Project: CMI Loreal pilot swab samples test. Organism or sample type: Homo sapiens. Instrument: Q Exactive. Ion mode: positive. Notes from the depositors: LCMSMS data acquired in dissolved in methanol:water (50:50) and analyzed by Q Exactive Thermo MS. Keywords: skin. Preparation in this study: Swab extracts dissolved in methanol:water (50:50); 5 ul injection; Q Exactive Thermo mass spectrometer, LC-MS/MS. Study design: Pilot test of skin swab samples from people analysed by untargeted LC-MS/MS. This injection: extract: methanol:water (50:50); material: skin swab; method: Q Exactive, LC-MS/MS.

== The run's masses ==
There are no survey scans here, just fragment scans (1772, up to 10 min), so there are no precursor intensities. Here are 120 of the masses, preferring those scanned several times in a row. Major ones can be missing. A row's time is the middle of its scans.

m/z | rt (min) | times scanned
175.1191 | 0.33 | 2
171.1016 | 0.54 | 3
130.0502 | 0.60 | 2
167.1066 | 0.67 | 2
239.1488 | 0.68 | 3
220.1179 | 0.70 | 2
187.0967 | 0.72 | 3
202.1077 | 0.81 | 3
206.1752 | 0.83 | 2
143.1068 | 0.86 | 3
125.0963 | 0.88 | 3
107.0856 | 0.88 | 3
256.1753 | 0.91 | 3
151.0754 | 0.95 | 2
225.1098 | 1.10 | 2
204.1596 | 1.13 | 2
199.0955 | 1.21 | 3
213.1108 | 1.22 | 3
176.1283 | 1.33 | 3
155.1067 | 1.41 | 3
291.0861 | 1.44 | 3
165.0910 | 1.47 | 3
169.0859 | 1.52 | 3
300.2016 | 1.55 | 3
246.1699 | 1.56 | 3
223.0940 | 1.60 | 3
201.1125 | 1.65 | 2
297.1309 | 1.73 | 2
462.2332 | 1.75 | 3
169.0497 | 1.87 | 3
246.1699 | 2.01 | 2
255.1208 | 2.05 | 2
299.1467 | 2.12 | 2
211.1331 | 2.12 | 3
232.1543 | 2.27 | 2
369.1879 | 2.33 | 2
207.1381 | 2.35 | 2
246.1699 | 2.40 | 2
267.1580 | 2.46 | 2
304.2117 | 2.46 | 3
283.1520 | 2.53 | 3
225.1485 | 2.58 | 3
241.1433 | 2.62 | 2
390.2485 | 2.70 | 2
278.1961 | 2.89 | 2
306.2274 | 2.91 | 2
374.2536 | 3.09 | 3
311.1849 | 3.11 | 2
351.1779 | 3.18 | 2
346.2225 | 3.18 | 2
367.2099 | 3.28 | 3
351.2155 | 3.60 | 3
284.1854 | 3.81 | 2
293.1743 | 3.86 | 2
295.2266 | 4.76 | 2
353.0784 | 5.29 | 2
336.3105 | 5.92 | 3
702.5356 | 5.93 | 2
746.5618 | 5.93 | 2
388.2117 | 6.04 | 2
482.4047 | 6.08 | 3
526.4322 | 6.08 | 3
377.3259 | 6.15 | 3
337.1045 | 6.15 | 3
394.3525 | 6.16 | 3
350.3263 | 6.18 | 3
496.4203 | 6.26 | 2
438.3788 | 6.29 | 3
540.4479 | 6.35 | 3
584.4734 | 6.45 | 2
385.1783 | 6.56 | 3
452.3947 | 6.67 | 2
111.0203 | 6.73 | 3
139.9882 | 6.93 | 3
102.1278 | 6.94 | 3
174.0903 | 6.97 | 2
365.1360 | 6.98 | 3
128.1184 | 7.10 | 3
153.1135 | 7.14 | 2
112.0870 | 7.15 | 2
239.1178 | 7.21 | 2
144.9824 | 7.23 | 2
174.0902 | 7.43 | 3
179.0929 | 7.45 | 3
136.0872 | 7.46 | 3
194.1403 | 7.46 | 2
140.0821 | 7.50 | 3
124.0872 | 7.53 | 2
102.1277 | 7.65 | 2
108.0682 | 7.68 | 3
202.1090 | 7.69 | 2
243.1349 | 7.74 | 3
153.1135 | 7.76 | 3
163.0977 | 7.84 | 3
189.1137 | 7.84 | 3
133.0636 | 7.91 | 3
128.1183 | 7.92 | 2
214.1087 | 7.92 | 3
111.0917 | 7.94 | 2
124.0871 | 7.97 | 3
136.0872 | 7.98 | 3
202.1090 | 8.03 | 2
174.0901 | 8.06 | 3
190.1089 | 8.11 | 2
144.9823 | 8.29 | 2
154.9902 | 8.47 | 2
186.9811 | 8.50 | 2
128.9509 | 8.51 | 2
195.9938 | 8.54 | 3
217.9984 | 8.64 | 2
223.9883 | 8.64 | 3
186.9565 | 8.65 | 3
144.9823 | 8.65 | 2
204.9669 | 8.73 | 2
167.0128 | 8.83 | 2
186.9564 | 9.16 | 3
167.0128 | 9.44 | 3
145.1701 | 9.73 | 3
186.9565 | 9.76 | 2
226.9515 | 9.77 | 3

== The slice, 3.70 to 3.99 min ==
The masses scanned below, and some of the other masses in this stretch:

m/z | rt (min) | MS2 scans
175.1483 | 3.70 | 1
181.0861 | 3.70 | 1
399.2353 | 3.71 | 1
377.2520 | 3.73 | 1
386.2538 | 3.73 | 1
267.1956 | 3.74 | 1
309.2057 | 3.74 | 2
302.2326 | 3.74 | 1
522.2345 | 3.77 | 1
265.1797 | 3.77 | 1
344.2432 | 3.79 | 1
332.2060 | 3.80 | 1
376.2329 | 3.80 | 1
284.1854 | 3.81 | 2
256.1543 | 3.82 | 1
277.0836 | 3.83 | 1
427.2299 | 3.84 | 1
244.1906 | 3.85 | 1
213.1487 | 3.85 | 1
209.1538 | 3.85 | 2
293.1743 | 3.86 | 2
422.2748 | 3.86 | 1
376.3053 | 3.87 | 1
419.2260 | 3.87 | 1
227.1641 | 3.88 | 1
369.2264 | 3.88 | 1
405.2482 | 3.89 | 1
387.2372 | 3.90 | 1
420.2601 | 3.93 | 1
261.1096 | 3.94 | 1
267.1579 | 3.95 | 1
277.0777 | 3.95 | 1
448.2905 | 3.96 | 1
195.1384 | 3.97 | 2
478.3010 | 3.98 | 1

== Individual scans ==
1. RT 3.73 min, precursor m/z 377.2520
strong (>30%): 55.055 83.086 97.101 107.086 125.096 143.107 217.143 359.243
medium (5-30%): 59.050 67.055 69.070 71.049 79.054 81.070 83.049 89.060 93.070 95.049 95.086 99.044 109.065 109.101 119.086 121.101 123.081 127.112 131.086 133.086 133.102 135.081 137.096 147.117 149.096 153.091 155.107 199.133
Tentative composition C19H37O7+.
Annotated peaks: 55.055 = C4H7+; 59.050 = C3H7O+; 67.055 = C5H7+; 69.070 = C5H9+; 71.049 = C4H7O+; 79.054 = C6H7+; 81.070 = C6H9+; 83.049 = C5H7O+; 83.086 = C6H11+; 89.060 = C4H9O2+; 93.070 = C7H9+; 95.049 = C6H7O+; 95.086 = C7H11+; 97.101 = C7H13+; 99.044 = C5H7O2+; 107.086 = C8H11+; 109.065 = C7H9O+; 109.101 = C8H13+; 119.086 = C9H11+; 121.101 = C9H13+; 123.081 = C8H11O+; 125.096 = C8H13O+; 127.112 = C8H15O+; 131.086 = C10H11+; 133.086 = C6H13O3+; 133.102 = C10H13+; 135.081 = C9H11O+; 137.096 = C9H13O+; 143.107 = C8H15O2+; 147.117 = C11H15+; 149.096 = C10H13O+; 153.091 = C9H13O2+; 155.107 = C9H15O2+; 199.133 = C11H19O3+ (C8H18O4 lost); 217.143 = C11H21O4+ (C8H16O3 lost); 359.243 = C19H35O6+ (H2O lost)

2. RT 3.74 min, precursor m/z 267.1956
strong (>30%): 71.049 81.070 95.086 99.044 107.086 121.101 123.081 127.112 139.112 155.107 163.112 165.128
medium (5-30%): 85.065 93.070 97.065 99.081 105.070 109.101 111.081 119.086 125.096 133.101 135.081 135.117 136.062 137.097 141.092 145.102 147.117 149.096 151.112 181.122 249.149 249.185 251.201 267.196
The ion is C16H27O3+.
Annotated peaks: 71.049 = C4H7O+ (C12H20O2 lost); 81.070 = C6H9+ (C10H18O3 lost); 85.065 = C5H9O+ (C11H18O2 lost); 93.070 = C7H9+ (C9H18O3 lost); 95.086 = C7H11+ (C9H16O3 lost); 97.065 = C6H9O+ (C10H18O2 lost); 99.044 = C5H7O2+ (C11H20O lost); 99.081 = C6H11O+ (C10H16O2 lost); 105.070 = C8H9+ (C8H18O3 lost); 107.086 = C8H11+ (C8H16O3 lost); 109.101 = C8H13+ (C8H14O3 lost); 111.081 = C7H11O+ (C9H16O2 lost); 119.086 = C9H11+ (C7H16O3 lost); 121.101 = C9H13+ (C7H14O3 lost); 123.081 = C8H11O+ (C8H16O2 lost); 125.096 = C8H13O+ (C8H14O2 lost); 127.112 = C8H15O+ (C8H12O2 lost); 133.101 = C10H13+ (C6H14O3 lost); 135.081 = C9H11O+ (C7H16O2 lost); 135.117 = C10H15+ (C6H12O3 lost); 137.097 = C9H13O+ (C7H14O2 lost); 139.112 = C9H15O+ (C7H12O2 lost); 141.092 = C8H13O2+ (C8H14O lost); 145.102 = C11H13+; 147.117 = C11H15+ (C5H12O3 lost); 149.096 = C10H13O+ (C6H14O2 lost); 151.112 = C10H15O+ (C6H12O2 lost); 155.107 = C9H15O2+ (C7H12O lost); 163.112 = C11H15O+ (C5H12O2 lost); 165.128 = C11H17O+ (C5H10O2 lost); 181.122 = C11H17O2+ (C5H10O lost); 249.185 = C16H25O2+ (H2O lost); 267.196 = precursor

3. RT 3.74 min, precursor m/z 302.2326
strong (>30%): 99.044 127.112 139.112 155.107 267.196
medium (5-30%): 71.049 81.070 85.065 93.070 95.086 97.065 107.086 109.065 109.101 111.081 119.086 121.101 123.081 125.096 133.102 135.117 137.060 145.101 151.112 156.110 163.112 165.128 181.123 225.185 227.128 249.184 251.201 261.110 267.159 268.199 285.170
Ion C16H32NO4+, likely [M+NH4]+ of C16H28O4; structure open.
Annotated peaks: 71.049 = C4H7O+; 81.070 = C6H9+; 85.065 = C5H9O+; 93.070 = C7H9+; 95.086 = C7H11+; 97.065 = C6H9O+; 99.044 = C5H7O2+; 107.086 = C8H11+; 109.065 = C7H9O+; 109.101 = C8H13+ (C8H19NO4 lost); 111.081 = C7H11O+ (C9H21NO3 lost); 119.086 = C9H11+; 121.101 = C9H13+; 123.081 = C8H11O+; 125.096 = C8H13O+ (C8H19NO3 lost); 127.112 = C8H15O+ (C8H17NO3 lost); 133.102 = C10H13+; 135.117 = C10H15+; 137.060 = C8H9O2+; 139.112 = C9H15O+ (C7H17NO3 lost); 145.101 = C11H13+; 151.112 = C10H15O+; 155.107 = C9H15O2+ (C7H17NO2 lost); 163.112 = C11H15O+; 165.128 = C11H17O+; 225.185 = C14H25O2+ (C2H7NO2 lost); 249.184 = C16H25O2+ (2 H2O + NH3 lost); 267.196 = C16H27O3+ (H2O + NH3 lost)

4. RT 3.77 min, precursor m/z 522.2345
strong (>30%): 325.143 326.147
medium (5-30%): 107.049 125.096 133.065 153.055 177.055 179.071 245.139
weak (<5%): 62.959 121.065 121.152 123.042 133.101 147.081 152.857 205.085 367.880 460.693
Ion C26H36NO10+, likely [M+NH4]+ of C26H32O10; structure open.
Annotated peaks: 107.049 = C7H7O+; 125.096 = C8H13O+; 133.065 = C9H9O+; 133.101 = C10H13+; 147.081 = C10H11O+; 153.055 = C8H9O3+; 177.055 = C10H9O3+; 179.071 = C10H11O3+; 205.085 = C12H13O3+; 245.139 = C12H21O5+; 325.143 = C20H21O4+ (C6H15NO6 lost)
Candidates for C26H32O10 [M+NH4]+, with the chance of each: 0.15 Myricatomentoside I, COc1c2ccc(c1OC1OC(CO)C(O)C(O)C1O)CCCCC(=O)CCc1ccc(O)c(c1)O2; 0.06 COc1cc2ccc1Oc1cc(ccc1O)CCC(OC1OC(CO)C(O)C(O)C1O)CC(=O)CC2; 0.79 other

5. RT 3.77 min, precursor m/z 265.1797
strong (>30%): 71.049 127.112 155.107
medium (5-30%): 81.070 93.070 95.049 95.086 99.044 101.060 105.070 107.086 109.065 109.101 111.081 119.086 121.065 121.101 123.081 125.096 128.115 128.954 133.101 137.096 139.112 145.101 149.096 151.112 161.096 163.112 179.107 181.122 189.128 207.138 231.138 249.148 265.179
The ion is C16H25O3+.
Annotated peaks: 71.049 = C4H7O+ (C12H18O2 lost); 81.070 = C6H9+ (C10H16O3 lost); 93.070 = C7H9+ (C9H16O3 lost); 95.049 = C6H7O+ (C10H18O2 lost); 95.086 = C7H11+ (C9H14O3 lost); 99.044 = C5H7O2+ (C11H18O lost); 101.060 = C5H9O2+ (C11H16O lost); 105.070 = C8H9+ (C8H16O3 lost); 107.086 = C8H11+ (C8H14O3 lost); 109.065 = C7H9O+ (C9H16O2 lost); 109.101 = C8H13+ (C8H12O3 lost); 111.081 = C7H11O+ (C9H14O2 lost); 119.086 = C9H11+ (C7H14O3 lost); 121.065 = C8H9O+ (C8H16O2 lost); 121.101 = C9H13+ (C7H12O3 lost); 123.081 = C8H11O+ (C8H14O2 lost); 125.096 = C8H13O+ (C8H12O2 lost); 127.112 = C8H15O+ (C8H10O2 lost); 133.101 = C10H13+ (C6H12O3 lost); 137.096 = C9H13O+ (C7H12O2 lost); 139.112 = C9H15O+ (C7H10O2 lost); 145.101 = C11H13+ (C5H12O3 lost); 149.096 = C10H13O+ (C6H12O2 lost); 151.112 = C10H15O+ (C6H10O2 lost); 155.107 = C9H15O2+ (C7H10O lost); 161.096 = C11H13O+ (C5H12O2 lost); 163.112 = C11H15O+ (C5H10O2 lost); 179.107 = C11H15O2+ (C5H10O lost); 181.122 = C11H17O2+ (C5H8O lost); 189.128 = C13H17O+ (C3H8O2 lost); 207.138 = C13H19O2+ (C3H6O lost); 231.138 = C15H19O2+; 249.148 = C15H21O3+ (CH4 lost); 265.179 = precursor

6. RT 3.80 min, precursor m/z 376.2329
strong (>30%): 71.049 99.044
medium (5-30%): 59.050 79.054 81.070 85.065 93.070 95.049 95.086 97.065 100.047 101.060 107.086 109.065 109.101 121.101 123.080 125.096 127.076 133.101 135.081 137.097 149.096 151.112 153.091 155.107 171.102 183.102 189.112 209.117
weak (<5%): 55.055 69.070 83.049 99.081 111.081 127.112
Ion C18H34NO7+, likely [M+NH4]+ of C18H30O7; structure open.
Annotated peaks: 55.055 = C4H7+; 59.050 = C3H7O+; 69.070 = C5H9+; 71.049 = C4H7O+; 79.054 = C6H7+; 81.070 = C6H9+; 83.049 = C5H7O+; 85.065 = C5H9O+; 93.070 = C7H9+; 95.049 = C6H7O+; 95.086 = C7H11+; 97.065 = C6H9O+; 99.044 = C5H7O2+; 99.081 = C6H11O+; 101.060 = C5H9O2+; 107.086 = C8H11+; 109.065 = C7H9O+; 109.101 = C8H13+; 111.081 = C7H11O+; 121.101 = C9H13+; 123.080 = C8H11O+; 125.096 = C8H13O+; 127.076 = C7H11O2+; 127.112 = C8H15O+; 133.101 = C10H13+; 135.081 = C9H11O+; 137.097 = C9H13O+; 149.096 = C10H13O+; 151.112 = C10H15O+; 153.091 = C9H13O2+; 155.107 = C9H15O2+; 171.102 = C9H15O3+; 183.102 = C10H15O3+ (C8H19NO4 lost); 189.112 = C9H17O4+ (C9H17NO3 lost)

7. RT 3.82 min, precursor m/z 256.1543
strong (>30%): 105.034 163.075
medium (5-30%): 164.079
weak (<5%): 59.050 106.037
Ion C13H22NO4+, likely [M+NH4]+ of C13H18O4; structure open. Likely class: Benzene and substituted derivatives.
Annotated peaks: 59.050 = C3H7O+ (C10H15NO3 lost); 105.034 = C7H5O+; 163.075 = C10H11O2+
Candidates for C13H18O4 [M+NH4]+, with the chance of each: 0.13 1-(2-hydroxypropoxy)propan-2-yl benzoate, CC(O)COCC(C)OC(=O)c1ccccc1; 0.10 1-(1-hydroxypropan-2-yloxy)propan-2-yl benzoate, CC(CO)OCC(C)OC(=O)c1ccccc1; 0.04 2-(2-hydroxypropoxy)propyl benzoate, CC(O)COC(C)COC(=O)c1ccccc1; 0.03 2-(1-hydroxypropan-2-yloxy)propyl benzoate, CC(CO)OC(C)COC(=O)c1ccccc1; 0.70 other

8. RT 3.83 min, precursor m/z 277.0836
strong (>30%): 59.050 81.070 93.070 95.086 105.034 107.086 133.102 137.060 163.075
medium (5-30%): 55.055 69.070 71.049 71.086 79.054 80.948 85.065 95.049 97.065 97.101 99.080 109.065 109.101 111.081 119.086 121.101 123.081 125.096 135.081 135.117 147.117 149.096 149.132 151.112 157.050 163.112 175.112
Comes out with scan 7, and the two masses fit one molecule, C13H18O4, as [M+NH4]+ there and [M+K]+ here. The ion is then C13H18KO4+.
Annotated peaks: 55.055 = C4H7+; 59.050 = C3H7O+; 69.070 = C5H9+; 71.049 = C4H7O+; 71.086 = C5H11+; 79.054 = C6H7+ (C7H11KO4 lost); 81.070 = C6H9+ (C7H9KO4 lost); 85.065 = C5H9O+ (C8H9KO3 lost); 93.070 = C7H9+ (C6H9KO4 lost); 95.049 = C6H7O+ (C7H11KO3 lost); 95.086 = C7H11+ (C6H7KO4 lost); 97.065 = C6H9O+ (C7H9KO3 lost); 97.101 = C7H13+ (C6H5KO4 lost); 99.080 = C6H11O+ (C7H7KO3 lost); 105.034 = C7H5O+ (C6H13KO3 lost); 107.086 = C8H11+ (C5H7KO4 lost); 109.065 = C7H9O+ (C6H9KO3 lost); 109.101 = C8H13+ (C5H5KO4 lost); 111.081 = C7H11O+ (C6H7KO3 lost); 119.086 = C9H11+ (C4H7KO4 lost); 121.101 = C9H13+ (C4H5KO4 lost); 123.081 = C8H11O+ (C5H7KO3 lost); 125.096 = C8H13O+ (C5H5KO3 lost); 133.102 = C10H13+ (C3H5KO4 lost); 135.081 = C9H11O+ (C4H7KO3 lost); 135.117 = C10H15+ (C3H3KO4 lost); 137.060 = C8H9O2+ (C5H9KO2 lost); 147.117 = C11H15+ (C2H3KO4 lost); 149.096 = C10H13O+ (C3H5KO3 lost); 149.132 = C11H17+ (C2HKO4 lost); 151.112 = C10H15O+ (C3H3KO3 lost); 157.050 = C7H9O4+ (C6H9K lost); 163.075 = C10H11O2+ (C3H7KO2 lost); 163.112 = C11H15O+ (C2H3KO3 lost); 175.112 = C12H15O+ (CH3KO3 lost)

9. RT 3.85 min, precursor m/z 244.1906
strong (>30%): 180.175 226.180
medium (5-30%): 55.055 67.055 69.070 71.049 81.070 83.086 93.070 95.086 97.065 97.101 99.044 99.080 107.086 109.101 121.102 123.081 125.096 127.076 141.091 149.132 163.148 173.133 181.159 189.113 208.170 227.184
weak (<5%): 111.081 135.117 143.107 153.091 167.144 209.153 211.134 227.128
Ion C13H26NO3+, likely [M+H]+ of C13H25NO3; structure open.
Annotated peaks: 55.055 = C4H7+ (C9H19NO3 lost); 67.055 = C5H7+ (C8H19NO3 lost); 69.070 = C5H9+ (C8H17NO3 lost); 71.049 = C4H7O+ (C9H19NO2 lost); 81.070 = C6H9+ (C7H17NO3 lost); 83.086 = C6H11+ (C7H15NO3 lost); 93.070 = C7H9+; 95.086 = C7H11+ (C6H15NO3 lost); 97.065 = C6H9O+ (C7H17NO2 lost); 97.101 = C7H13+ (C6H13NO3 lost); 99.044 = C5H7O2+ (C8H19NO lost); 99.080 = C6H11O+ (C7H15NO2 lost); 107.086 = C8H11+; 109.101 = C8H13+ (C5H13NO3 lost); 111.081 = C7H11O+ (C6H15NO2 lost); 121.102 = C9H13+; 123.081 = C8H11O+; 125.096 = C8H13O+ (C5H13NO2 lost); 127.076 = C7H11O2+ (C6H15NO lost); 135.117 = C10H15+; 141.091 = C8H13O2+ (C5H13NO lost); 149.132 = C11H17+; 163.148 = C12H19+; 167.144 = C11H19O+ (C2H7NO2 lost); 173.133 = C13H17+; 180.175 = C12H22N+ (CH2O2 + H2O lost); 181.159 = C12H21O+ (CH5NO2 lost); 208.170 = C13H22NO+ (2 H2O lost); 226.180 = C13H24NO2+ (H2O lost)
Candidates for C13H25NO3 [M+H]+, with the chance of each: 0.21 13-amino-13-oxotridecanoic acid, NC(=O)CCCCCCCCCCCC(=O)O (in silico); 0.79 other

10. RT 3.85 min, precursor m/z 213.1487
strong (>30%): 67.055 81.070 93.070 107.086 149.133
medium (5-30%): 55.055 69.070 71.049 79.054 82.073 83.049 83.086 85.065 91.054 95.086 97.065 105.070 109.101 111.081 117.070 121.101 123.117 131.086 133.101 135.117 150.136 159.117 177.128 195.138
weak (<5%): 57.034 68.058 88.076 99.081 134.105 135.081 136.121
The ion is C12H21O3+.
Annotated peaks: 55.055 = C4H7+ (C8H14O3 lost); 57.034 = C3H5O+ (C9H16O2 lost); 67.055 = C5H7+ (C7H14O3 lost); 69.070 = C5H9+ (C7H12O3 lost); 71.049 = C4H7O+ (C8H14O2 lost); 79.054 = C6H7+ (C6H14O3 lost); 81.070 = C6H9+ (C6H12O3 lost); 83.049 = C5H7O+ (C7H14O2 lost); 83.086 = C6H11+ (C6H10O3 lost); 85.065 = C5H9O+ (C7H12O2 lost); 91.054 = C7H7+; 93.070 = C7H9+ (C5H12O3 lost); 95.086 = C7H11+ (C5H10O3 lost); 97.065 = C6H9O+ (C6H12O2 lost); 99.081 = C6H11O+ (C6H10O2 lost); 105.070 = C8H9+; 107.086 = C8H11+ (C4H10O3 lost); 109.101 = C8H13+ (C4H8O3 lost); 111.081 = C7H11O+ (C5H10O2 lost); 117.070 = C9H9+; 121.101 = C9H13+ (C3H8O3 lost); 123.117 = C9H15+ (C3H6O3 lost); 131.086 = C10H11+; 133.101 = C10H13+; 135.117 = C10H15+ (C2H6O3 lost); 149.133 = C11H17+ (CH2O2 + H2O lost); 159.117 = C12H15+ (3 H2O lost); 177.128 = C12H17O+ (2 H2O lost); 195.138 = C12H19O2+ (H2O lost)

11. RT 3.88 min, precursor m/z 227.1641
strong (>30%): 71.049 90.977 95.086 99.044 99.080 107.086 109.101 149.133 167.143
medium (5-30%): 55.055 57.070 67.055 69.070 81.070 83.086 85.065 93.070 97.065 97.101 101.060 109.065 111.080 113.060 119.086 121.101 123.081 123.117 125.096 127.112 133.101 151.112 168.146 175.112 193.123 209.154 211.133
The ion is C13H23O3+.
Annotated peaks: 55.055 = C4H7+ (C9H16O3 lost); 57.070 = C4H9+ (C9H14O3 lost); 67.055 = C5H7+ (C8H16O3 lost); 69.070 = C5H9+ (C8H14O3 lost); 71.049 = C4H7O+ (C9H16O2 lost); 81.070 = C6H9+ (C7H14O3 lost); 83.086 = C6H11+ (C7H12O3 lost); 85.065 = C5H9O+ (C8H14O2 lost); 93.070 = C7H9+ (C6H14O3 lost); 95.086 = C7H11+ (C6H12O3 lost); 97.065 = C6H9O+ (C7H14O2 lost); 97.101 = C7H13+ (C6H10O3 lost); 99.044 = C5H7O2+ (C8H16O lost); 99.080 = C6H11O+ (C7H12O2 lost); 101.060 = C5H9O2+ (C8H14O lost); 107.086 = C8H11+ (C5H12O3 lost); 109.065 = C7H9O+ (C6H14O2 lost); 109.101 = C8H13+ (C5H10O3 lost); 111.080 = C7H11O+ (C6H12O2 lost); 113.060 = C6H9O2+ (C7H14O lost); 119.086 = C9H11+; 121.101 = C9H13+ (C4H10O3 lost); 123.081 = C8H11O+ (C5H12O2 lost); 123.117 = C9H15+ (C4H8O3 lost); 125.096 = C8H13O+ (C5H10O2 lost); 127.112 = C8H15O+ (C5H8O2 lost); 133.101 = C10H13+; 149.133 = C11H17+ (C2H6O3 lost); 151.112 = C10H15O+ (C3H8O2 lost); 167.143 = C11H19O+ (C2H4O2 lost); 175.112 = C12H15O+; 193.123 = C12H17O2+; 209.154 = C13H21O2+ (H2O lost); 211.133 = C12H19O3+ (CH4 lost)

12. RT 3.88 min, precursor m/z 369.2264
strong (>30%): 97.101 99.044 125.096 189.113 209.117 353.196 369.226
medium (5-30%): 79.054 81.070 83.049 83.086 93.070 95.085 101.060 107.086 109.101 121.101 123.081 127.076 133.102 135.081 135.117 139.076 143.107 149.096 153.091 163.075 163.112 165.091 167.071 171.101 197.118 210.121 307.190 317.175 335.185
The ion is C20H33O6+. This ion alone may not settle the call.
Annotated peaks: 79.054 = C6H7+; 81.070 = C6H9+; 83.049 = C5H7O+; 83.086 = C6H11+; 93.070 = C7H9+; 95.085 = C7H11+; 97.101 = C7H13+; 99.044 = C5H7O2+; 101.060 = C5H9O2+; 107.086 = C8H11+; 109.101 = C8H13+; 121.101 = C9H13+; 123.081 = C8H11O+; 125.096 = C8H13O+; 127.076 = C7H11O2+; 133.102 = C10H13+; 135.081 = C9H11O+; 135.117 = C10H15+; 139.076 = C8H11O2+; 143.107 = C8H15O2+; 149.096 = C10H13O+; 153.091 = C9H13O2+; 163.075 = C10H11O2+; 163.112 = C11H15O+; 165.091 = C10H13O2+; 167.071 = C9H11O3+; 171.101 = C9H15O3+ (C11H18O3 lost); 189.113 = C9H17O4+ (C11H16O2 lost); 197.118 = C11H17O3+ (C9H16O3 lost); 209.117 = C12H17O3+ (C8H16O3 lost); 307.190 = C18H27O4+ (C2H6O2 lost); 317.175 = C19H25O4+; 335.185 = C19H27O5+; 353.196 = C19H29O6+ (CH4 lost); 369.226 = precursor

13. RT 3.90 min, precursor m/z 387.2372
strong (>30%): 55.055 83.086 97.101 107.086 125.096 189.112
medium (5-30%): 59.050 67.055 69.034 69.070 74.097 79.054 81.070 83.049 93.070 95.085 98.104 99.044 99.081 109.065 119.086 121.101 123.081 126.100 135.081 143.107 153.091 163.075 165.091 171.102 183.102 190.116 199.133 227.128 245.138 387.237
The ion is C20H35O7+.
Annotated peaks: 55.055 = C4H7+; 59.050 = C3H7O+; 67.055 = C5H7+; 69.034 = C4H5O+; 69.070 = C5H9+; 79.054 = C6H7+; 81.070 = C6H9+; 83.049 = C5H7O+; 83.086 = C6H11+; 93.070 = C7H9+; 95.085 = C7H11+; 97.101 = C7H13+; 99.044 = C5H7O2+; 99.081 = C6H11O+; 107.086 = C8H11+; 109.065 = C7H9O+; 119.086 = C9H11+; 121.101 = C9H13+; 123.081 = C8H11O+; 125.096 = C8H13O+; 135.081 = C9H11O+; 143.107 = C8H15O2+; 153.091 = C9H13O2+; 163.075 = C10H11O2+; 165.091 = C10H13O2+; 171.102 = C9H15O3+; 183.102 = C10H15O3+; 189.112 = C9H17O4+ (C11H18O3 lost); 199.133 = C11H19O3+ (C9H16O4 lost); 227.128 = C12H19O4+ (C8H16O3 lost); 245.138 = C12H21O5+ (C8H14O2 lost); 387.237 = precursor

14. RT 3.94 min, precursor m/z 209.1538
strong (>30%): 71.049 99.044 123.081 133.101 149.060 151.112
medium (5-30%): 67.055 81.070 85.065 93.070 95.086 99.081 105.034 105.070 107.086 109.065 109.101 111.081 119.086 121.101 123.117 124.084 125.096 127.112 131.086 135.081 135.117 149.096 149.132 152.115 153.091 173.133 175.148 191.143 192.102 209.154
The ion is C13H21O2+.
Annotated peaks: 67.055 = C5H7+ (C8H14O2 lost); 71.049 = C4H7O+ (C9H14O lost); 81.070 = C6H9+ (C7H12O2 lost); 85.065 = C5H9O+ (C8H12O lost); 93.070 = C7H9+ (C6H12O2 lost); 95.086 = C7H11+ (C6H10O2 lost); 99.044 = C5H7O2+ (C8H14 lost); 99.081 = C6H11O+ (C7H10O lost); 105.034 = C7H5O+; 105.070 = C8H9+ (C5H12O2 lost); 107.086 = C8H11+ (C5H10O2 lost); 109.065 = C7H9O+ (C6H12O lost); 109.101 = C8H13+ (C5H8O2 lost); 111.081 = C7H11O+ (C6H10O lost); 119.086 = C9H11+ (C4H10O2 lost); 121.101 = C9H13+ (C4H8O2 lost); 123.081 = C8H11O+ (C5H10O lost); 123.117 = C9H15+ (C4H6O2 lost); 125.096 = C8H13O+ (C5H8O lost); 127.112 = C8H15O+ (C5H6O lost); 131.086 = C10H11+; 133.101 = C10H13+ (C3H8O2 lost); 135.081 = C9H11O+ (C4H10O lost); 135.117 = C10H15+ (C3H6O2 lost); 149.096 = C10H13O+ (C3H8O lost); 149.132 = C11H17+ (C2H4O2 lost); 151.112 = C10H15O+ (C3H6O lost); 153.091 = C9H13O2+ (C4H8 lost); 173.133 = C13H17+ (2 H2O lost); 191.143 = C13H19O+ (H2O lost); 209.154 = precursor

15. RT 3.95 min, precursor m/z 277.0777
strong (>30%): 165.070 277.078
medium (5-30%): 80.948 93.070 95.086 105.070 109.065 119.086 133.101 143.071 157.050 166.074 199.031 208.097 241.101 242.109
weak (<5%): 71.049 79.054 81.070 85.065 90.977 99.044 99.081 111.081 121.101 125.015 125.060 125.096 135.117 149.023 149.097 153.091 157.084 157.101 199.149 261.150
Tentatively (2-Chlorophenyl)diphenylmethanol, OC(c1ccccc1)(c1ccccc1)c1ccccc1Cl (C19H15ClO, [M+H-H2O]+).
Annotated peaks: 79.054 = C6H7+ (C13H7Cl lost); 93.070 = C7H9+ (C12H5Cl lost); 105.070 = C8H9+ (C11H5Cl lost); 165.070 = C13H9+ (C6H5Cl lost); 199.031 = C13H8Cl+ (C6H6 lost); 241.101 = C19H13+ (HCl lost); 242.109 = C19H14+•; 277.078 = precursor
Candidates for C19H15ClO [M+H-H2O]+, with the chance of each: 0.62 (2-Chlorophenyl)diphenylmethanol, OC(c1ccccc1)(c1ccccc1)c1ccccc1Cl; 0.03 (4-chlorophenyl)-diphenylmethanol, OC(c1ccccc1)(c1ccccc1)c1ccc(Cl)cc1; 0.35 other

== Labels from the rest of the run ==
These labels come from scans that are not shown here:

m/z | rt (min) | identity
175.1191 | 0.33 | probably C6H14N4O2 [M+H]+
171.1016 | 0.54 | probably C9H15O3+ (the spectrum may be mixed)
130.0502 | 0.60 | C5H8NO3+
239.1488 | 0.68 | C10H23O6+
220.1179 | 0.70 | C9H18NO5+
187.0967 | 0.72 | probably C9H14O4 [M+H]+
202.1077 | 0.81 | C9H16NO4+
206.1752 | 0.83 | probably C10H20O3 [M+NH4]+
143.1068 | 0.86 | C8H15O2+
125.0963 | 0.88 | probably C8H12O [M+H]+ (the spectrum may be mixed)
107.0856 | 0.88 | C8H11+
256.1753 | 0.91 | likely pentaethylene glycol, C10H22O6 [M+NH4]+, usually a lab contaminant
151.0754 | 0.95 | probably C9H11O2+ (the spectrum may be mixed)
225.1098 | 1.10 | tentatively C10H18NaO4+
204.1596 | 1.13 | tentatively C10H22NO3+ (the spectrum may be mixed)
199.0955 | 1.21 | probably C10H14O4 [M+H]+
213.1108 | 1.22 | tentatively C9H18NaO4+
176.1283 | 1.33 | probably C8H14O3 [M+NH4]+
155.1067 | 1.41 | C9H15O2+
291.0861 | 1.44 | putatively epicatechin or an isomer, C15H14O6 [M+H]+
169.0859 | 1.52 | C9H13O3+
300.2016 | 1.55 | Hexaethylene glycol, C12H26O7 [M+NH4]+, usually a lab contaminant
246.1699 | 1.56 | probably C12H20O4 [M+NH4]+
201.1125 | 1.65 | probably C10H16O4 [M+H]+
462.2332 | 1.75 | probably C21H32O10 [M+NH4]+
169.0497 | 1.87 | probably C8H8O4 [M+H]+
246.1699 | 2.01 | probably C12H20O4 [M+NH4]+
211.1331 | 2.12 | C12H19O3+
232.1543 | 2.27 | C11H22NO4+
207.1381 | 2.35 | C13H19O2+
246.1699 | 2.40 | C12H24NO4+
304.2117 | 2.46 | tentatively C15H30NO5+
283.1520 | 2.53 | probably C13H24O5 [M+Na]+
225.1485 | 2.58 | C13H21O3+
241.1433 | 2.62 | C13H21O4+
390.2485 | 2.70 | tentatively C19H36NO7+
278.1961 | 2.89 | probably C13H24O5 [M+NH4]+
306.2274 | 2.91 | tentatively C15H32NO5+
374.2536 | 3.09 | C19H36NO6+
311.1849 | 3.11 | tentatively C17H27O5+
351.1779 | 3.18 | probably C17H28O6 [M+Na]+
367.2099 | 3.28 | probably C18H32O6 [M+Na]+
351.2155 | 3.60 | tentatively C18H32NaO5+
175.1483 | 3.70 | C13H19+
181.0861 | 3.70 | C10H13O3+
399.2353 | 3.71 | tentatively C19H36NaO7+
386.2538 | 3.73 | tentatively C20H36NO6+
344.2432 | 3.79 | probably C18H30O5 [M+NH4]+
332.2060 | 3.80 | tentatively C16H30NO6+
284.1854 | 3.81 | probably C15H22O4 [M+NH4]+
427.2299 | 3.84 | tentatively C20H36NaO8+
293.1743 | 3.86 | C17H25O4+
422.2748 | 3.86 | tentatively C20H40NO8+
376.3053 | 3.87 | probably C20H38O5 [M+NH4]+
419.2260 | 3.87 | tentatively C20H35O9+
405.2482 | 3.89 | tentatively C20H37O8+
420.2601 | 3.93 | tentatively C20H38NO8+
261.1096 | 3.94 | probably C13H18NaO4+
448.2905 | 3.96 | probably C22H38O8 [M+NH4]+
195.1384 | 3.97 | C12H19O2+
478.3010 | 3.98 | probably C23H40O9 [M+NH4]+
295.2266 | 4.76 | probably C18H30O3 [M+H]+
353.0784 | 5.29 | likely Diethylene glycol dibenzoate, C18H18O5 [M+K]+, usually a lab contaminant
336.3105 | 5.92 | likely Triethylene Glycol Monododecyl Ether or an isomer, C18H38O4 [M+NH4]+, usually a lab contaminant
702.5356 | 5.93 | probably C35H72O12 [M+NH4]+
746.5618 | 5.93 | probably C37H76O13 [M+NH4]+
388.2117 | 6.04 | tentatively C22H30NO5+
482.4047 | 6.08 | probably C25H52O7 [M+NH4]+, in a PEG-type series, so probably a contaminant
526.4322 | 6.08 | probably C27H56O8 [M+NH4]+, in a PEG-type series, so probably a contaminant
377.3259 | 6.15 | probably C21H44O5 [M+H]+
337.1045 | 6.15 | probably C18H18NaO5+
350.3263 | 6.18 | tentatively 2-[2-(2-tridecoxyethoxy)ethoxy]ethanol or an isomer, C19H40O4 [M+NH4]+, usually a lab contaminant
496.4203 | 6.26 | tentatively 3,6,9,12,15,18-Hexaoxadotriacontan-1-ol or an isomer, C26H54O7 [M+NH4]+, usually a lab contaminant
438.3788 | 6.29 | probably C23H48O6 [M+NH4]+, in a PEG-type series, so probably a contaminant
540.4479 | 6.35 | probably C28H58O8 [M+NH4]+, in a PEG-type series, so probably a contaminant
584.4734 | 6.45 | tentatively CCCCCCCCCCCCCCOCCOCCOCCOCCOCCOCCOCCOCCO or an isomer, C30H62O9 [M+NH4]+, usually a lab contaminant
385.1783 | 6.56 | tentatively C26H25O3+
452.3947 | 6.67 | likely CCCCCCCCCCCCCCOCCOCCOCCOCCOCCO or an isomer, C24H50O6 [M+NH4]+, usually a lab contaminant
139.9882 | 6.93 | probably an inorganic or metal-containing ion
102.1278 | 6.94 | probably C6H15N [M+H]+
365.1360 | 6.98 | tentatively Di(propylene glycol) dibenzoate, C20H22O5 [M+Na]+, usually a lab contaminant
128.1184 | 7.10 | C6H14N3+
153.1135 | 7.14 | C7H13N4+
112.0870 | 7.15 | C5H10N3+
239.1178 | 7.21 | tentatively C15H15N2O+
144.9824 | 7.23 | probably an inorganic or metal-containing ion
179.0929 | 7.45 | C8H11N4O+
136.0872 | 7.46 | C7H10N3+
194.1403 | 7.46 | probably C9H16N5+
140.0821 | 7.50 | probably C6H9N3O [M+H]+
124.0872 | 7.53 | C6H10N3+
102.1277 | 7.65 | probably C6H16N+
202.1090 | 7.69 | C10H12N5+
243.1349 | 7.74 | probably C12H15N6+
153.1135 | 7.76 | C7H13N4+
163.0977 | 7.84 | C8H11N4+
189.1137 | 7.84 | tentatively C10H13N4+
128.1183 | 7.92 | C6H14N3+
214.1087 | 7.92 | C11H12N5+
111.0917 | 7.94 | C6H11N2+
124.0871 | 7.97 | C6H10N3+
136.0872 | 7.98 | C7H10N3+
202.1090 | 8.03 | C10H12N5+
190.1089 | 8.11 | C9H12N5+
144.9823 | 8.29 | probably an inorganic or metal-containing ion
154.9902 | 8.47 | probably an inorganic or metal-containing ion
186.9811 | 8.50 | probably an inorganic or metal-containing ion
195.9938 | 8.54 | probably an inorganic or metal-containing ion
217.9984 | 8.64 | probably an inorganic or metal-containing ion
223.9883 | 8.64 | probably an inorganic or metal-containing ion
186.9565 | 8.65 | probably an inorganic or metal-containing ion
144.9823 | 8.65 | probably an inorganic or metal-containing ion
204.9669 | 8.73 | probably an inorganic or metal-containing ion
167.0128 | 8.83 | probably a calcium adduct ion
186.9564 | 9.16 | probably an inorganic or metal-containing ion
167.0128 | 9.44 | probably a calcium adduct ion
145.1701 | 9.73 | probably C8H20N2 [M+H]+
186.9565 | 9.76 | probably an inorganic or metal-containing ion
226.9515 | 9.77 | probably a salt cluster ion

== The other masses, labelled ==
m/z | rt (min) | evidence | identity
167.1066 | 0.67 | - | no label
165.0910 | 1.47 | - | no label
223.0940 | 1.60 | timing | probably [M+Na]+ of the molecule that gives 201.1125 (C10H16O4)
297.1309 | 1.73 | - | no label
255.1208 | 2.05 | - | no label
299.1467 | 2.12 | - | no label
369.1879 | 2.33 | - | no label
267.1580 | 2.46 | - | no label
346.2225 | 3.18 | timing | probably [M+NH4]+ of the molecule that gives 351.1779 (C17H28O6)
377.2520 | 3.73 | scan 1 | tentatively C19H37O7+
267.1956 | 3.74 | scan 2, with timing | probably [M+H-H2O]+ of the molecule that gives 302.2326 (C16H28O4)
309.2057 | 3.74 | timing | probably [M+H-H2O]+ of the molecule that gives 344.2432 (C18H30O5)
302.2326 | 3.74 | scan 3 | probably C16H28O4 [M+NH4]+
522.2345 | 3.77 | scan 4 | probably C26H32O10 [M+NH4]+
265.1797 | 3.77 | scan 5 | C16H25O3+
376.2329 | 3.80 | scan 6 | probably C18H30O7 [M+NH4]+
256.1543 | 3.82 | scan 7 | probably C13H18O4 [M+NH4]+
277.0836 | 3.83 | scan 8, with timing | probably [M+K]+ of the molecule that gives 256.1543 (C13H18O4)
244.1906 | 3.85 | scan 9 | probably C13H25NO3 [M+H]+
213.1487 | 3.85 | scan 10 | C12H21O3+
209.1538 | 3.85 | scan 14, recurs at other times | C13H21O2+ (perhaps background, or a peak's tail)
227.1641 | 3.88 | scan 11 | C13H23O3+
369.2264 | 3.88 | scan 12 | probably C20H33O6+
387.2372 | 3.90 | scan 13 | C20H35O7+
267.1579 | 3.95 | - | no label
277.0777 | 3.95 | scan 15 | tentatively (2-Chlorophenyl)diphenylmethanol, C19H15ClO [M+H-H2O]+
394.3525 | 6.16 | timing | probably [M+NH4]+ of the molecule that gives 377.3259 (C21H44O5)
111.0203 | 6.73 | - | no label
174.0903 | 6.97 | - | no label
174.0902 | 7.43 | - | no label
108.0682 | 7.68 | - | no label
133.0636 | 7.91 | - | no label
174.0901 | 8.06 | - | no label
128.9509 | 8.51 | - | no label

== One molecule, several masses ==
- At 1.65 min, 2 masses probably come from one molecule, C10H16O4: 201.1125 [M+H]+ and 223.0940 [M+Na]+.
- At 3.18 min, 2 masses probably come from one molecule, C17H28O6: 351.1779 [M+Na]+ and 346.2225 [M+NH4]+.
- At 3.74 min, 2 masses probably come from one molecule, C16H28O4: 302.2326 [M+NH4]+ and 267.1956 [M+H-H2O]+.
- At 3.79 min, 2 masses probably come from one molecule, C18H30O5: 344.2432 [M+NH4]+ and 309.2057 [M+H-H2O]+.
- At 3.82 min, 2 masses probably come from one molecule, C13H18O4: 256.1543 [M+NH4]+ and 277.0836 [M+K]+.
- At 6.15 min, 2 masses probably come from one molecule, C21H44O5: 377.3259 [M+H]+ and 394.3525 [M+NH4]+.